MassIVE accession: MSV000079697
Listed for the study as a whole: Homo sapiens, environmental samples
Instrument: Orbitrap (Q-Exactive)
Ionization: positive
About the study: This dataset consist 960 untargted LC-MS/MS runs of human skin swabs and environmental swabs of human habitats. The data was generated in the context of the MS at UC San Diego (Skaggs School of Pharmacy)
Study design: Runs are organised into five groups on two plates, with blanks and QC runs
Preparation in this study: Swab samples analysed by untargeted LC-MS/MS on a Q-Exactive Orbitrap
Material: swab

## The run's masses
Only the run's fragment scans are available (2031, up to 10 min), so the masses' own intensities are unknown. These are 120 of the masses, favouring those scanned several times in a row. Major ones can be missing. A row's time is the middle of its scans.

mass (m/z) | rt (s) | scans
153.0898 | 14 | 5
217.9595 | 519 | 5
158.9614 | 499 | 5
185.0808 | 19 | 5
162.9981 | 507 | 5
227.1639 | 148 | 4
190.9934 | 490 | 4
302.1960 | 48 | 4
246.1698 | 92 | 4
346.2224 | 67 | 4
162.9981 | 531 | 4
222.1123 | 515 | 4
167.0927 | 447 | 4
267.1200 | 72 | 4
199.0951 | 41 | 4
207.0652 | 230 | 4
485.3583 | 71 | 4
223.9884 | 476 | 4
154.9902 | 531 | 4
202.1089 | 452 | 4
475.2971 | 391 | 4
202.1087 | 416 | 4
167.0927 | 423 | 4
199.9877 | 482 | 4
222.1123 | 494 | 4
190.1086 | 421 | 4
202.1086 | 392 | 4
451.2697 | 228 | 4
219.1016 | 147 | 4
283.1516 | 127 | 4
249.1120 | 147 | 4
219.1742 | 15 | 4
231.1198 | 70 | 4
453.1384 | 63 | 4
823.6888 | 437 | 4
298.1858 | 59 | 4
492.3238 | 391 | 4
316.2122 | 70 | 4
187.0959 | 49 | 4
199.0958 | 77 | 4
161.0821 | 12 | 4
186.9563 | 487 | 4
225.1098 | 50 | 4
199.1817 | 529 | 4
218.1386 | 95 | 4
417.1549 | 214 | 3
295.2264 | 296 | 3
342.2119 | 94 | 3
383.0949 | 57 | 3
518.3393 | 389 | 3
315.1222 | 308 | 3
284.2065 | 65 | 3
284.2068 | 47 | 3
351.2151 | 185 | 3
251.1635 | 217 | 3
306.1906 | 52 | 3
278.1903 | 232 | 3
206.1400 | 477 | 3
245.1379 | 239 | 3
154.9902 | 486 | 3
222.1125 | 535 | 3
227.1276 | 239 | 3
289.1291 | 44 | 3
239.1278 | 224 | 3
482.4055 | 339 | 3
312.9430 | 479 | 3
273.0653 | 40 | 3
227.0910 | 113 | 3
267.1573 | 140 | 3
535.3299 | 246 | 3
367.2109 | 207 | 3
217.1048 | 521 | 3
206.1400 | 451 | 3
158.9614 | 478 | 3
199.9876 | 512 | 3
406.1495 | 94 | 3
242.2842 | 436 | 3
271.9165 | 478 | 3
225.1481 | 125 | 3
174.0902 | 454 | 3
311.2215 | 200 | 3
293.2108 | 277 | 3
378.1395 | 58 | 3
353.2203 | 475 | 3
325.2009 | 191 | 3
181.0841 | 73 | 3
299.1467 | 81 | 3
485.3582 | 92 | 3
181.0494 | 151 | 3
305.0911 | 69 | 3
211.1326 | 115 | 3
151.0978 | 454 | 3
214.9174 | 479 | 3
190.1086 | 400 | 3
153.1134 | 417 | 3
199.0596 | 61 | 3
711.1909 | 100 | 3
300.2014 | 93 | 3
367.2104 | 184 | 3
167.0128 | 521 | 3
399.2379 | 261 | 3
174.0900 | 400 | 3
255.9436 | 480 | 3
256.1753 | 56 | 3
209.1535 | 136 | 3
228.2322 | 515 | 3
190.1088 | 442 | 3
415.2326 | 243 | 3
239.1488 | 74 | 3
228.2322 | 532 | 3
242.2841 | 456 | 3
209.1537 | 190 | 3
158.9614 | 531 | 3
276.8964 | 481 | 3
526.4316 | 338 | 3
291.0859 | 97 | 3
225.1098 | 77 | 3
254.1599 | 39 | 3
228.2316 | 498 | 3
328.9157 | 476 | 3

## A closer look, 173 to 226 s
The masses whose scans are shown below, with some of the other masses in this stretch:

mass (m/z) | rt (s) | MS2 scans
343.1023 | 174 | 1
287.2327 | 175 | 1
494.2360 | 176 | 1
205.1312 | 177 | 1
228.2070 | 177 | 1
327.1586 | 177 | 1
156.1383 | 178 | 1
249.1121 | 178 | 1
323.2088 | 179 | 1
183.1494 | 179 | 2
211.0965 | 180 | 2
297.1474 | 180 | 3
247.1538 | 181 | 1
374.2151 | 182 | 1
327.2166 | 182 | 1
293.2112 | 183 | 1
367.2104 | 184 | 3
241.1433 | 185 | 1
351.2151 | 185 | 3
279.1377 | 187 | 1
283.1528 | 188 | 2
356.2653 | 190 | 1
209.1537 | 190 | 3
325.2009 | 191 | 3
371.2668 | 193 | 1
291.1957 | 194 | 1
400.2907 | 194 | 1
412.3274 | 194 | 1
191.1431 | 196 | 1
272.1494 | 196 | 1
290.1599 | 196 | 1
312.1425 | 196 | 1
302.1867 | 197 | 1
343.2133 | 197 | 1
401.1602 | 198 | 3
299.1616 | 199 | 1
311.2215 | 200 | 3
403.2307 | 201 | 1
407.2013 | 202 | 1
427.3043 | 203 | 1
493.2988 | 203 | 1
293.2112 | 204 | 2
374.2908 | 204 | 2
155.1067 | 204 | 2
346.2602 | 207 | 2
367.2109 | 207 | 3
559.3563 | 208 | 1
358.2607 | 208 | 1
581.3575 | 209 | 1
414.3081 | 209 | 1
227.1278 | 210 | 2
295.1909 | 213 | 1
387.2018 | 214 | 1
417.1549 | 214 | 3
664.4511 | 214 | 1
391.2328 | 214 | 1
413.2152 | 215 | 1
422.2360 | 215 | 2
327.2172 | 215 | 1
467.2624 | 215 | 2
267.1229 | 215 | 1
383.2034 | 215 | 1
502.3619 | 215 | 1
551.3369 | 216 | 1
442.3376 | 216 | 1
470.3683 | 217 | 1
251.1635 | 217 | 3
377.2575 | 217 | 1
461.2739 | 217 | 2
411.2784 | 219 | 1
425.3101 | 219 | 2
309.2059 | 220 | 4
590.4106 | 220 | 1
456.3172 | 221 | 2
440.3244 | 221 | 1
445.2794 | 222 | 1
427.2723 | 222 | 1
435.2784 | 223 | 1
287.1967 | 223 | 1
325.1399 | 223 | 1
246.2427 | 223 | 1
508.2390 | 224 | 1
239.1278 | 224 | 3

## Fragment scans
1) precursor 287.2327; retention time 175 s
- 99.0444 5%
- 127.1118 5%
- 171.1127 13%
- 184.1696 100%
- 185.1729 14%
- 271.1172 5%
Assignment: [M+H]+ of C15H30N2O3, probably carboxymethyl-dimethyl-[3-(octanoylamino)propyl]azanium, CCCCCCCC(=O)NCCC[N+](C)(C)CC(=O)[O-]. (p = 0.80).
Ranked candidates for C15H30N2O3 [M+H]+: carboxymethyl-dimethyl-[3-(octanoylamino)propyl]azanium, CCCCCCCC(=O)NCCC[N+](C)(C)CC(=O)[O-] 0.80; not listed 0.20
Peak formulas, by exact mass: m/z 99.0444 C5H7O2+ loss of C10H24N2O; m/z 127.1118 C8H15O+ from *C(=O)CCCCCCC; m/z 171.1127 C8H15N2O2+ loss of C7H16O; m/z 184.1696 C11H22NO+ from *CCCNC(=O)CCCCCCC

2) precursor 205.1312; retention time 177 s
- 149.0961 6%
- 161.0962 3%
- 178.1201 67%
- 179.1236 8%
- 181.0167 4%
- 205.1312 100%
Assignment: Best ion formula, uncertain: C10H18N2NaO+. (p = 0.85).
Peak formulas, by exact mass: m/z 149.0961 C10H13O+; m/z 178.1201 C9H17NNaO+ loss of HCN; m/z 205.1312 C10H18N2NaO+ precursor

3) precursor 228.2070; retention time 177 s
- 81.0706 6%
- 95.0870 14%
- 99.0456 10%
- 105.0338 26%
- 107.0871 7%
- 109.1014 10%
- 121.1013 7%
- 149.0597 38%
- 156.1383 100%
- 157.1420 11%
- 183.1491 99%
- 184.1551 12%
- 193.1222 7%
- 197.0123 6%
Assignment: Best ion formula, uncertain: C12H26N3O+. This scan alone may not settle the call. (p = 0.84).
Peak formulas, by exact mass: m/z 81.0706 C6H9+ loss of C6H17N3O; m/z 105.0338 C7H5O+; m/z 109.1014 C8H13+ loss of C4H13N3O; m/z 121.1013 C9H13+; m/z 156.1383 C9H18NO+ loss of C3H8N2; m/z 183.1491 C10H19N2O+ loss of C2H7N

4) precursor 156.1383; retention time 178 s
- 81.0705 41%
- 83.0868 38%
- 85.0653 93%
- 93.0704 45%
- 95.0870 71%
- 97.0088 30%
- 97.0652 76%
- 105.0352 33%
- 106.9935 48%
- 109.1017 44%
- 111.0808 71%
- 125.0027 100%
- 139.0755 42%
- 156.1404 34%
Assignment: Ion formula C9H18NO+; adduct and structure open.

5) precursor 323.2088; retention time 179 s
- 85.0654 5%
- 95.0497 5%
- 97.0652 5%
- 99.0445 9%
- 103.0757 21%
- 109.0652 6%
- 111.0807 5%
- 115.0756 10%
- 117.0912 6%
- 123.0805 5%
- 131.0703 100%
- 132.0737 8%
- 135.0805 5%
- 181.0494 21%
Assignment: Low-mass fragments fit 117.0912 C6H13O2+, 115.0756 C6H11O2+, 111.0807 C7H11O+, 109.0652 C7H9O+, 103.0757 C5H11O2+, 99.0445 C5H7O2+.

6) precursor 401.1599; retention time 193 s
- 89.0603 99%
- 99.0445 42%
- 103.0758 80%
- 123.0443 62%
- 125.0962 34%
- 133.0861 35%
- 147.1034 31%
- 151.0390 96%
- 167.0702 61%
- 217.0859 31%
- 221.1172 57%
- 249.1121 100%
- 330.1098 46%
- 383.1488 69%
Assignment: Best ion formula, uncertain: C22H25O7+. (p = 0.61).
Peak formulas, by exact mass: m/z 89.0603 C4H9O2+; m/z 99.0445 C5H7O2+; m/z 103.0758 C5H11O2+; m/z 123.0443 C7H7O2+; m/z 151.0390 C8H7O3+; m/z 167.0702 C9H11O3+; m/z 217.0859 C13H13O3+ loss of C9H12O4; m/z 221.1172 C13H17O3+ loss of C9H8O4; m/z 249.1121 C14H17O4+ loss of C8H8O3; m/z 330.1098 C18H18O6+•; m/z 383.1488 C22H23O6+ loss of H2O

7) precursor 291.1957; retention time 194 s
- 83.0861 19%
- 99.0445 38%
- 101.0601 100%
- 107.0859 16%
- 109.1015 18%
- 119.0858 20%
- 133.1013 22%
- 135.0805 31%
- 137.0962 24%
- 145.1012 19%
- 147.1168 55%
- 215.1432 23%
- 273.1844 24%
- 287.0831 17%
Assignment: C18H27O3+; most likely C18H26O3 as [M+H]+. No structure assigned. (p = 0.75).
Peak formulas, by exact mass: m/z 83.0861 C6H11+; m/z 99.0445 C5H7O2+ loss of C13H20O; m/z 101.0601 C5H9O2+ loss of C13H18O; m/z 107.0859 C8H11+ loss of C10H16O3; m/z 109.1015 C8H13+ loss of C10H14O3; m/z 119.0858 C9H11+ loss of C9H16O3; m/z 135.0805 C9H11O+ loss of C9H16O2; m/z 137.0962 C9H13O+ loss of C9H14O2; m/z 145.1012 C11H13+ loss of C7H14O3; m/z 147.1168 C11H15+ loss of C7H12O3; m/z 215.1432 C15H19O+ loss of C3H8O2; m/z 273.1844 C18H25O2+ loss of H2O

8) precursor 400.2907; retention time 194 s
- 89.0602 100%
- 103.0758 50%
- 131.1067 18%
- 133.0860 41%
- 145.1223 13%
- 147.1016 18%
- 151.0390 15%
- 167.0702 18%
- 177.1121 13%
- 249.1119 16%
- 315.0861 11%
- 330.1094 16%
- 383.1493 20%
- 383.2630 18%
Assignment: C18H42NO8+; most likely C18H38O8 as [M+NH4]+. No structure assigned. (p = 0.95). Class: Organooxygen compounds.
Peak formulas, by exact mass: m/z 89.0602 C4H9O2+; m/z 103.0758 C5H11O2+; m/z 131.1067 C7H15O2+; m/z 145.1223 C8H17O2+; m/z 147.1016 C7H15O3+; m/z 151.0390 C8H7O3+; m/z 167.0702 C9H11O3+; m/z 177.1121 C8H17O4+; m/z 383.2630 C18H39O8+ loss of NH3

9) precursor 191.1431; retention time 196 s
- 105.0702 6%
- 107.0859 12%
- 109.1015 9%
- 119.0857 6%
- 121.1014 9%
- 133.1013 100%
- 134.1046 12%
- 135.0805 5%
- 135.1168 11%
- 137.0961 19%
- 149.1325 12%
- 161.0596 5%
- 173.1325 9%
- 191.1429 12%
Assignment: Ion formula C13H19O+; adduct and structure open. (p = 1.00).
Ranked candidates: CC1=CC(=O)CC(C)(C)C1C=CC(C)O as [M+H-H2O]+ 0.04; 4-(2,6,6-Trimethylcyclohexa-1,3-dienyl)but-3-en-2-one, CC(=O)C=CC1=C(C)C=CCC1(C)C as [M+H]+ 0.04; CC(=O)C=CC1C(C)=CCC(O)C1(C)C as [M+H-H2O]+ 0.04; Megastigmatrienone, C=CC=CC1C(C)=CC(=O)CC1(C)C as [M+H]+ 0.03; not listed 0.85
Peak formulas, by exact mass: m/z 105.0702 C8H9+ loss of C5H10O; m/z 107.0859 C8H11+ loss of C5H8O; m/z 109.1015 C8H13+ loss of C5H6O; m/z 119.0857 C9H11+ loss of C4H8O; m/z 121.1014 C9H13+ loss of C4H6O; m/z 135.0805 C9H11O+ loss of C4H8; m/z 135.1168 C10H15+ loss of C3H4O; m/z 137.0961 C9H13O+ loss of C4H6; m/z 149.1325 C11H17+ loss of C2H2O; m/z 173.1325 C13H17+ loss of H2O; m/z 191.1429 C13H19O+ precursor

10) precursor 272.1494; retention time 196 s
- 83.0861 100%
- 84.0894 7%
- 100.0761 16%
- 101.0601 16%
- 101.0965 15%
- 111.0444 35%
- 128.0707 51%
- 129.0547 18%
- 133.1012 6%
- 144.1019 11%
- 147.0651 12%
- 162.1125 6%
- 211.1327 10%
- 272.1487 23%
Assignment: Best ion formula, uncertain: C13H22NO5+. (p = 0.82).
Peak formulas, by exact mass: m/z 83.0861 C6H11+ loss of C7H11NO5; m/z 100.0761 C5H10NO+ loss of C8H12O4; m/z 101.0601 C5H9O2+ loss of C8H13NO3; m/z 101.0965 C6H13O+ loss of C7H9NO4; m/z 111.0444 C6H7O2+ loss of C7H15NO3; m/z 128.0707 C6H10NO2+ loss of C7H12O3; m/z 129.0547 C6H9O3+ loss of C7H13NO2; m/z 144.1019 C7H14NO2+ loss of C6H8O3; m/z 147.0651 C6H11O4+ loss of C7H11NO; m/z 162.1125 C7H16NO3+ loss of C6H6O2; m/z 211.1327 C12H19O3+ loss of CH3NO2; m/z 272.1487 C13H22NO5+ precursor

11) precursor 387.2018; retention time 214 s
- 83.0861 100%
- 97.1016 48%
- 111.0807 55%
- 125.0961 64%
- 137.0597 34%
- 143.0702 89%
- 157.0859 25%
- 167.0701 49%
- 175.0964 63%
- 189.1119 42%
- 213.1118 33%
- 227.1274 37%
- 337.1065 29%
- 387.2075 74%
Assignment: Formula candidates: C19H31O8+, score 0.73. Assuming C19H31O8+: fragments: 227.1274 C12H19O4+, 213.1118 C11H17O4+, 189.1119 C9H17O4+, 175.0964 C8H15O4+, 167.0701 C9H11O3+, 157.0859 C8H13O3+, 143.0702 C7H11O3+, 137.0597 C8H9O2+, 111.0807 C7H11O+, 97.1016 C7H13+, 83.0861 C6H11+.

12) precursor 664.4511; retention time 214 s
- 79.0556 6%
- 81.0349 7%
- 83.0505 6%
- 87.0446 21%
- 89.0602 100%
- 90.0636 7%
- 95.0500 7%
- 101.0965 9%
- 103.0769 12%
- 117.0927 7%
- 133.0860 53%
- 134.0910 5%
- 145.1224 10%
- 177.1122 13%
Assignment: C30H66NO14+; most likely C30H62O14 as [M+NH4]+. No structure assigned. This scan alone may not settle the call. (p = 0.87).
Ranked candidates for C30H62O14 [M+NH4]+: CCCCOCCOCCOCCOCCOCCOCCOCCOCCOCCOCCOCCOCCOCCO (in silico) 0.15; CC(C)COCCOCCOCCOCCOCCOCCOCCOCCOCCOCCOCCOCCOCCO 0.04; not listed 0.81
Peak formulas, by exact mass: m/z 87.0446 C4H7O2+; m/z 89.0602 C4H9O2+; m/z 95.0500 C6H7O+; m/z 101.0965 C6H13O+; m/z 145.1224 C8H17O2+; m/z 177.1122 C8H17O4+

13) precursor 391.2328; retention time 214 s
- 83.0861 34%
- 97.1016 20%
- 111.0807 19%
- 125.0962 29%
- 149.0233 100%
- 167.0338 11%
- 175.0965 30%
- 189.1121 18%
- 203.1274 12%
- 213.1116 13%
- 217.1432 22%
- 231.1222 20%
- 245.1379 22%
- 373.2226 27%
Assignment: Best ion formula, uncertain: C19H35O8+.
Peak formulas, by exact mass: m/z 83.0861 C6H11+; m/z 97.1016 C7H13+; m/z 111.0807 C7H11O+; m/z 149.0233 C8H5O3+; m/z 167.0338 C8H7O4+; m/z 175.0965 C8H15O4+; m/z 189.1121 C9H17O4+; m/z 203.1274 C10H19O4+ loss of C9H16O4; m/z 213.1116 C11H17O4+ loss of C8H18O4; m/z 217.1432 C11H21O4+ loss of C8H14O4; m/z 231.1222 C11H19O5+ loss of C8H16O3; m/z 245.1379 C12H21O5+ loss of C7H14O3; m/z 373.2226 C19H33O7+ loss of H2O

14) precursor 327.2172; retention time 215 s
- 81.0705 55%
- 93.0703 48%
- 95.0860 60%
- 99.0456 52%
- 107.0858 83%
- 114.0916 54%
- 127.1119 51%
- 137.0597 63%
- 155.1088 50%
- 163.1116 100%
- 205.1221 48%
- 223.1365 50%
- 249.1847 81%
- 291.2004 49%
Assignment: C18H31O5+; most likely C18H30O5 as [M+H]+. No structure assigned. (p = 0.82).
Peak formulas, by exact mass: m/z 81.0705 C6H9+; m/z 93.0703 C7H9+; m/z 95.0860 C7H11+; m/z 107.0858 C8H11+; m/z 127.1119 C8H15O+; m/z 137.0597 C8H9O2+ loss of C10H22O3; m/z 163.1116 C11H15O+ loss of C7H16O4; m/z 249.1847 C16H25O2+ loss of C2H6O3

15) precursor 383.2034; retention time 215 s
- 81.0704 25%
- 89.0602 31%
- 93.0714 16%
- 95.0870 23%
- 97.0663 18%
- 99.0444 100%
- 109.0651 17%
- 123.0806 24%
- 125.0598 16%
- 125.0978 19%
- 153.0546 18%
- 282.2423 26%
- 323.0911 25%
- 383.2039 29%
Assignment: Best ion formula, uncertain: C18H32NaO7+. Another ion of the same compound would help confirm this. (p = 0.66).
Peak formulas, by exact mass: m/z 81.0704 C6H9+; m/z 89.0602 C4H9O2+; m/z 99.0444 C5H7O2+; m/z 109.0651 C7H9O+; m/z 125.0598 C7H9O2+; m/z 153.0546 C8H9O3+; m/z 383.2039 C18H32NaO7+ precursor

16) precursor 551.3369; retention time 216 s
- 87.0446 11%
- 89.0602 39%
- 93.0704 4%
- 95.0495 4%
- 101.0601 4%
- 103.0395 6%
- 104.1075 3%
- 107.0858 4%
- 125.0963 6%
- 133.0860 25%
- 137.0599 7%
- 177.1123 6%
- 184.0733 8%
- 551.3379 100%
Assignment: Low-mass fragments fit 107.0858 C8H11+, 104.1075 C5H14NO+, 103.0395 C4H7O3+, 101.0601 C5H9O2+, 95.0495 C6H7O+, 93.0704 C7H9+, 89.0602 C4H9O2+, 87.0446 C4H7O2+. Possible markers: 89.0602 (polyethylene glycol unit).

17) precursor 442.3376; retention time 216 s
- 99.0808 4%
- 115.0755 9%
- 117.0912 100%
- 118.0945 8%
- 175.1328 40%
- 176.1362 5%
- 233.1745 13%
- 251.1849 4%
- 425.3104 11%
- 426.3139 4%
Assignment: [M+NH4]+ of C21H44O8, probably PPG (7), CC(O)COC(C)COC(C)COC(C)COC(C)COC(C)COC(C)CO. (p = 0.76). Class: Organooxygen compounds.
Ranked candidates for C21H44O8 [M+NH4]+: PPG (7), CC(O)COC(C)COC(C)COC(C)COC(C)COC(C)COC(C)CO 0.76; CC(O)COCC(C)OCC(C)OCC(C)OCC(C)OCC(C)OCC(C)O 0.04; not listed 0.20
Peak formulas, by exact mass: m/z 99.0808 C6H11O+; m/z 115.0755 C6H11O2+; m/z 117.0912 C6H13O2+; m/z 175.1328 C9H19O3+; m/z 233.1745 C12H25O4+; m/z 251.1849 C12H27O5+ loss of C9H21NO3; m/z 425.3104 C21H45O8+ loss of NH3

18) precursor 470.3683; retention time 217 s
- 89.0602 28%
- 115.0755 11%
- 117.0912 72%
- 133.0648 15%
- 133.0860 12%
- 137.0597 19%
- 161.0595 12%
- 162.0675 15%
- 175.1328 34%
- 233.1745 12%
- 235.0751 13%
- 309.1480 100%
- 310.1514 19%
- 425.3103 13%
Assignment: C23H52NO8+; most likely C23H48O8 as [M+NH4]+. No structure assigned. This scan alone may not settle the call. (p = 0.73).
Ranked candidates for C23H48O8 [M+NH4]+: CCOCC(C)OCC(C)OCC(C)OCC(C)OCC(C)OCC(C)OCC(C)O 0.27; CCOC(C)COC(C)COC(C)COC(C)COC(C)COC(C)COC(C)CO 0.07; not listed 0.66
Peak formulas, by exact mass: m/z 89.0602 C4H9O2+; m/z 115.0755 C6H11O2+; m/z 117.0912 C6H13O2+; m/z 133.0648 C9H9O+; m/z 137.0597 C8H9O2+; m/z 161.0595 C10H9O2+; m/z 162.0675 C10H10O2+•; m/z 175.1328 C9H19O3+; m/z 233.1745 C12H25O4+; m/z 425.3103 C21H45O8+ loss of C2H7N

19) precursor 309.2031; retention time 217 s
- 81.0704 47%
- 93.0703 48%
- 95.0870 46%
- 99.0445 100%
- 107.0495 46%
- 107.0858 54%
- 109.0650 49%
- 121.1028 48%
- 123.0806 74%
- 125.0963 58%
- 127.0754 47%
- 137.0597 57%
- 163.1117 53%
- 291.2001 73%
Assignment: Low-mass fragments fit 109.0650 C7H9O+, 107.0858 C8H11+, 107.0495 C7H7O+, 99.0445 C5H7O2+, 93.0703 C7H9+, 81.0704 C6H9+.

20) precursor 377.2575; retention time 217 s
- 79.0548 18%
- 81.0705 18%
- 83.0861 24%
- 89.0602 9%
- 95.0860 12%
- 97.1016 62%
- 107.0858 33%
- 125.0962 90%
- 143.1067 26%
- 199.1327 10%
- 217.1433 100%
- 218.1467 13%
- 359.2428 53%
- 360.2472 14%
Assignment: Low-mass fragments fit 107.0858 C8H11+, 97.1016 C7H13+, 95.0860 C7H11+, 89.0602 C4H9O2+, 83.0861 C6H11+, 81.0705 C6H9+, 79.0548 C6H7+.

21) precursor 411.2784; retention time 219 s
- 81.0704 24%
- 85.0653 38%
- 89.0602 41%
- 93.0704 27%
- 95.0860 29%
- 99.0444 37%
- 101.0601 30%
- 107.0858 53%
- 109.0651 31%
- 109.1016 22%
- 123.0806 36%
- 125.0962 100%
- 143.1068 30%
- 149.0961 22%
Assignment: Low-mass fragments fit 109.1016 C8H13+, 109.0651 C7H9O+, 107.0858 C8H11+, 101.0601 C5H9O2+, 99.0444 C5H7O2+, 95.0860 C7H11+, 93.0704 C7H9+, 89.0602 C4H9O2+, 85.0653 C5H9O+, 81.0704 C6H9+. Possible markers: 89.0602 (polyethylene glycol unit).

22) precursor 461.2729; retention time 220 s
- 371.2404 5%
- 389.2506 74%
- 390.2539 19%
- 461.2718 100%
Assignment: Best ion formula, uncertain: C21H42NaO9+. This scan alone may not settle the call. (p = 0.80).
Ranked candidates for C21H42O9 [M+Na]+: CC(O)COC(C)COC(C)COC(C)COC(C)COC(C)COCCC(=O)O 0.17; CC(O)COC(C)COC(C)COC(C)COC(C)COC(C)COC(C)C(=O)O (in silico) 0.08; not listed 0.75
Peak formulas, by exact mass: m/z 371.2404 C18H36NaO6+ loss of C3H6O3; m/z 389.2506 C18H38NaO7+ loss of C3H4O2; m/z 461.2718 C21H42NaO9+ precursor

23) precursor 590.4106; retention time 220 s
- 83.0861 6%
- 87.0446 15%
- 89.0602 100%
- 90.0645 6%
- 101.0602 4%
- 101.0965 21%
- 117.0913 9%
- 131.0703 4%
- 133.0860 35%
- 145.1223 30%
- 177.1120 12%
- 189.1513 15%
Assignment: Best ion formula, uncertain: C27H60NO12+. (p = 0.80).
Peak formulas, by exact mass: m/z 83.0861 C6H11+; m/z 87.0446 C4H7O2+; m/z 89.0602 C4H9O2+; m/z 101.0602 C5H9O2+; m/z 101.0965 C6H13O+; m/z 117.0913 C6H13O2+; m/z 131.0703 C6H11O3+; m/z 145.1223 C8H17O2+; m/z 177.1120 C8H17O4+; m/z 189.1513 C13H19N+•

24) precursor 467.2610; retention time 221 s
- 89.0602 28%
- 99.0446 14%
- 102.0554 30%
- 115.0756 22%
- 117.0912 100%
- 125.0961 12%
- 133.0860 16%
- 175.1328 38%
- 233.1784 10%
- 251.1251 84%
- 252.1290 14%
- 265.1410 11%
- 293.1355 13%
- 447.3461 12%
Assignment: Low-mass fragments fit 117.0912 C6H13O2+, 115.0756 C6H11O2+, 102.0554 C4H8NO2+, 99.0446 C5H7O2+, 89.0602 C4H9O2+. Possible markers: 89.0602 (polyethylene glycol unit).

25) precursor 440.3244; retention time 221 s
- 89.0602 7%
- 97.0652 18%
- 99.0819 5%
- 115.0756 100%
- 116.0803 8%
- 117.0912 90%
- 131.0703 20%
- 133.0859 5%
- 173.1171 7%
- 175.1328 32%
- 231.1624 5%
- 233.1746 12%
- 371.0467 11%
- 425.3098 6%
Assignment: Low-mass fragments fit 117.0912 C6H13O2+, 115.0756 C6H11O2+, 97.0652 C6H9O+, 89.0602 C4H9O2+.

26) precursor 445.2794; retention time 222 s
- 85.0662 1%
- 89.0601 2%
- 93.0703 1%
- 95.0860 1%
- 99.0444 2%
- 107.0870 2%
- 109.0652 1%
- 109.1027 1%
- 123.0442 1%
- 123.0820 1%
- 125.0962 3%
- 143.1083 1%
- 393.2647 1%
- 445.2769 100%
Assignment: Best ion formula, uncertain: C21H42NaO8+. Another ion of the same compound would help confirm this. (p = 0.57).
Peak formulas, by exact mass: m/z 89.0601 C4H9O2+; m/z 93.0703 C7H9+; m/z 95.0860 C7H11+; m/z 99.0444 C5H7O2+; m/z 109.0652 C7H9O+; m/z 123.0442 C7H7O2+; m/z 445.2769 C21H42NaO8+ precursor

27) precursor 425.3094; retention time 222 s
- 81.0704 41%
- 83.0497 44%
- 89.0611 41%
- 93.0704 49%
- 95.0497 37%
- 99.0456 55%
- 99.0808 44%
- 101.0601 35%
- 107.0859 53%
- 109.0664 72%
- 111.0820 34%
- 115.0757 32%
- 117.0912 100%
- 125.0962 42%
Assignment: Appears at about the same time as scan 17, and together they fit one molecule, C21H44O8, as [M+NH4]+ there and [M+H]+ here. That would make the ion C21H45O8+.
Peak formulas, by exact mass: m/z 81.0704 C6H9+; m/z 83.0497 C5H7O+; m/z 93.0704 C7H9+; m/z 95.0497 C6H7O+; m/z 99.0808 C6H11O+; m/z 101.0601 C5H9O2+; m/z 107.0859 C8H11+; m/z 115.0757 C6H11O2+; m/z 117.0912 C6H13O2+

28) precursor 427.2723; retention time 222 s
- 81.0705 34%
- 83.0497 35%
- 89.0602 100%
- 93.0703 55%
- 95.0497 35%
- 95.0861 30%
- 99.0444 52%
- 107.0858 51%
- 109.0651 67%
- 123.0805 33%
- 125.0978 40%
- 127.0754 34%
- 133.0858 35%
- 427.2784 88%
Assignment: Low-mass fragments fit 109.0651 C7H9O+, 107.0858 C8H11+, 99.0444 C5H7O2+, 95.0861 C7H11+, 95.0497 C6H7O+, 93.0703 C7H9+, 89.0602 C4H9O2+, 83.0497 C5H7O+, 81.0705 C6H9+. Possible markers: 89.0602 (polyethylene glycol unit).

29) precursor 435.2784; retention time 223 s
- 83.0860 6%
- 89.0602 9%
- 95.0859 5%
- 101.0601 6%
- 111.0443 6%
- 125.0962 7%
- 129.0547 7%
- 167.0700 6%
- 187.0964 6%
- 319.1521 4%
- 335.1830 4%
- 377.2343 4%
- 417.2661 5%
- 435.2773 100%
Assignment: Low-mass fragments fit 111.0443 C6H7O2+, 101.0601 C5H9O2+, 95.0859 C7H11+, 89.0602 C4H9O2+, 83.0860 C6H11+. Possible markers: 89.0602 (polyethylene glycol unit). Formula candidates: C22H43O6S+, score 0.48.

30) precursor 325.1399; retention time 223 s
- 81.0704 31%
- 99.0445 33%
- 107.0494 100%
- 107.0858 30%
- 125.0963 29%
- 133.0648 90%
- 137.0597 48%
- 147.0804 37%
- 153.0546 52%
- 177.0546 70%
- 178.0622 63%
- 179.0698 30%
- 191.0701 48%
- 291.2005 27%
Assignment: Low-mass fragments fit 107.0858 C8H11+, 107.0494 C7H7O+, 99.0445 C5H7O2+, 81.0704 C6H9+. Formula candidates: C15H21N2O6+, score 0.20; C13H26O7P+, score 0.13.

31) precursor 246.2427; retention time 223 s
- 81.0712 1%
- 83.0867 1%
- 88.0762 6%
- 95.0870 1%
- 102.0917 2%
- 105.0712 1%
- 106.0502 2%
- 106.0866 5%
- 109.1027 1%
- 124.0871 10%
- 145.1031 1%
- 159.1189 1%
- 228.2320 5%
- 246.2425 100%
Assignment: Ion formula C14H32NO2+; adduct and structure open. (p = 0.97).
Peak formulas, by exact mass: m/z 228.2320 C14H30NO+ loss of H2O; m/z 246.2425 C14H32NO2+ precursor

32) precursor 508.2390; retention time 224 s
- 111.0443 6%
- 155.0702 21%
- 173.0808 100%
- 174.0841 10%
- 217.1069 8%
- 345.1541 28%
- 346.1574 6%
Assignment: C22H38NO12+; most likely C22H34O12 as [M+NH4]+. No structure assigned. (p = 0.89). Class: Carboxylic acids and derivatives.
Ranked candidates for C22H34O12 [M+NH4]+: O=C(O)CCCCC(=O)OCCOC(=O)CCCCC(=O)OCCOC(=O)CCCCC(=O)O (in silico) 0.19; bis[2-[2-(4-oxobutanoyloxy)ethoxy]ethyl] hexanedioate, O=CCCC(=O)OCCOCCOC(=O)CCCCC(=O)OCCOCCOC(=O)CCC=O 0.03; not listed 0.78
Peak formulas, by exact mass: m/z 111.0443 C6H7O2+; m/z 155.0702 C8H11O3+; m/z 173.0808 C8H13O4+; m/z 217.1069 C10H17O5+; m/z 345.1541 C16H25O8+ loss of C6H13NO4

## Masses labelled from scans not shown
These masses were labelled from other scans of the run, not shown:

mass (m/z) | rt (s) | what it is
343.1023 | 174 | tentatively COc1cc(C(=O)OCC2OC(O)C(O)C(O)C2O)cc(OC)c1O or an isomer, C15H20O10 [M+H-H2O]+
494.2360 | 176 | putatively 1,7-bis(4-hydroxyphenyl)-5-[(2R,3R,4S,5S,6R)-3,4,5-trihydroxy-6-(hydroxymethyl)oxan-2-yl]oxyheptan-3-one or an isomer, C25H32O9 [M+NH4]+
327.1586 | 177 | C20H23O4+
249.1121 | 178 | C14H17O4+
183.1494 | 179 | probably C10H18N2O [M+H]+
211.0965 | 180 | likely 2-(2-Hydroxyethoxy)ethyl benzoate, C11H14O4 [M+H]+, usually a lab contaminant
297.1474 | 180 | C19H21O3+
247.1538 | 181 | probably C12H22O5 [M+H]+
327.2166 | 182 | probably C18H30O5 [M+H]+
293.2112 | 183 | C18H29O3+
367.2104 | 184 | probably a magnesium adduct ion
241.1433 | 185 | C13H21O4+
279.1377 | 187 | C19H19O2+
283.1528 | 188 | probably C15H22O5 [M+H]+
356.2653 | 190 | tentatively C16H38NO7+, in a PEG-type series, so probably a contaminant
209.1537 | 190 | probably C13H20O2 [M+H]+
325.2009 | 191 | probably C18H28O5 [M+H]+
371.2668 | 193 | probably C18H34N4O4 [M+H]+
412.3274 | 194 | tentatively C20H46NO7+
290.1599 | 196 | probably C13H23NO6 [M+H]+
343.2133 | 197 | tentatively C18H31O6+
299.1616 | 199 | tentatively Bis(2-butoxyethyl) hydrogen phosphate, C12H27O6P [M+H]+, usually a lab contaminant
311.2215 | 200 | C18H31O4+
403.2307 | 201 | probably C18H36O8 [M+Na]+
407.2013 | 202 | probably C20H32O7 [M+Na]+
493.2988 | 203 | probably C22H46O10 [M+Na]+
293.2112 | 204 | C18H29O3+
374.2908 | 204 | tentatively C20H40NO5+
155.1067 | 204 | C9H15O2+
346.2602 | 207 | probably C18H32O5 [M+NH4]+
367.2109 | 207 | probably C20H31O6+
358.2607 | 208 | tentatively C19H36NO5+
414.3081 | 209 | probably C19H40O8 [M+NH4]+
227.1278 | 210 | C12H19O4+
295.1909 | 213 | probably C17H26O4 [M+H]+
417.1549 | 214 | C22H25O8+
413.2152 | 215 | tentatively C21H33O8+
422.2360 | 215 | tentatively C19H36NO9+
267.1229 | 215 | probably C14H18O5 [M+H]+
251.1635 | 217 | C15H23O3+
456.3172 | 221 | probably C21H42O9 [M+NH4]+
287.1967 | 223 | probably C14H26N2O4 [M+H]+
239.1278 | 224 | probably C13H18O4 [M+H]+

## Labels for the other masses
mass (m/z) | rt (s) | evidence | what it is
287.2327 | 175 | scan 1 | likely carboxymethyl-dimethyl-[3-(octanoylamino)propyl]azanium, C15H30N2O3 [M+H]+, usually a lab contaminant
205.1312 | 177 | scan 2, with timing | probably [M+Na]+ of the molecule that gives 183.1494 (C10H18N2O)
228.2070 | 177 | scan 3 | tentatively C12H26N3O+
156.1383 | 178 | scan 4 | probably C9H18NO+
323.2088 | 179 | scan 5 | unknown
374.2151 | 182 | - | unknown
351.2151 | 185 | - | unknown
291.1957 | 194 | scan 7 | probably C18H26O3 [M+H]+
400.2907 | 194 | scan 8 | probably C18H38O8 [M+NH4]+, in a PEG-type series, so probably a contaminant
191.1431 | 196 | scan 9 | C13H19O+
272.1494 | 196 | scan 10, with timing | probably [M+H-H2O]+ of the molecule that gives 290.1599 (C13H23NO6)
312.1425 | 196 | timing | probably [M+Na]+ of the molecule that gives 290.1599 (C13H23NO6)
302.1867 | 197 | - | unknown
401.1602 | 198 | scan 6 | tentatively C22H25O7+
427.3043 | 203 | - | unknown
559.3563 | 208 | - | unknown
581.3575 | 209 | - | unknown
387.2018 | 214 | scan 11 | unknown
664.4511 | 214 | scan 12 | probably C30H62O14 [M+NH4]+, in a PEG-type series, so probably a contaminant
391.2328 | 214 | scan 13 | tentatively C19H35O8+
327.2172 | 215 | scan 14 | probably C18H30O5 [M+H]+
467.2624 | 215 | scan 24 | unknown
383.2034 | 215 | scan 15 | tentatively C18H32NaO7+
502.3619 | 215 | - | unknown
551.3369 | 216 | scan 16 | unknown
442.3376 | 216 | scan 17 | likely PPG (7), C21H44O8 [M+NH4]+, usually a lab contaminant
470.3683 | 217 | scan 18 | probably C23H48O8 [M+NH4]+
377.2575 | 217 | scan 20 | unknown
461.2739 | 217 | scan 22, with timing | probably [M+Na]+ of the molecule that gives 456.3172 (C21H42O9)
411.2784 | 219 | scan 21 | unknown
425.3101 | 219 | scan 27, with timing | probably [M+H]+ of the molecule that gives 442.3376 (likely PPG (7)), usually a lab contaminant
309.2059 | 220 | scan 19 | unknown
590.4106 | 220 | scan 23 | tentatively C27H60NO12+
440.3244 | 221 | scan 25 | unknown
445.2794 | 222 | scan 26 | tentatively C21H42NaO8+
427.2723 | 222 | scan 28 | unknown
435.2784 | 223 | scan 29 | unknown
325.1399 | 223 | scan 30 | unknown
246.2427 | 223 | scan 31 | C14H32NO2+
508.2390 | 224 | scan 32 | probably C22H34O12 [M+NH4]+

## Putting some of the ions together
- At 179 s, 2 masses probably come from one molecule, C10H18N2O: 183.1494 [M+H]+ and 205.1312 [M+Na]+.
- At 196 s, 3 masses probably come from one molecule, C13H23NO6: 290.1599 [M+H]+, 312.1425 [M+Na]+ and 272.1494 [M+H-H2O]+.
- At 216 s, 2 masses probably come from one molecule, likely PPG (7) (C21H44O8), usually a lab contaminant: 442.3376 [M+NH4]+ and 425.3101 [M+H]+.
- At 221 s, 2 masses probably come from one molecule, C21H42O9: 456.3172 [M+NH4]+ and 461.2739 [M+Na]+.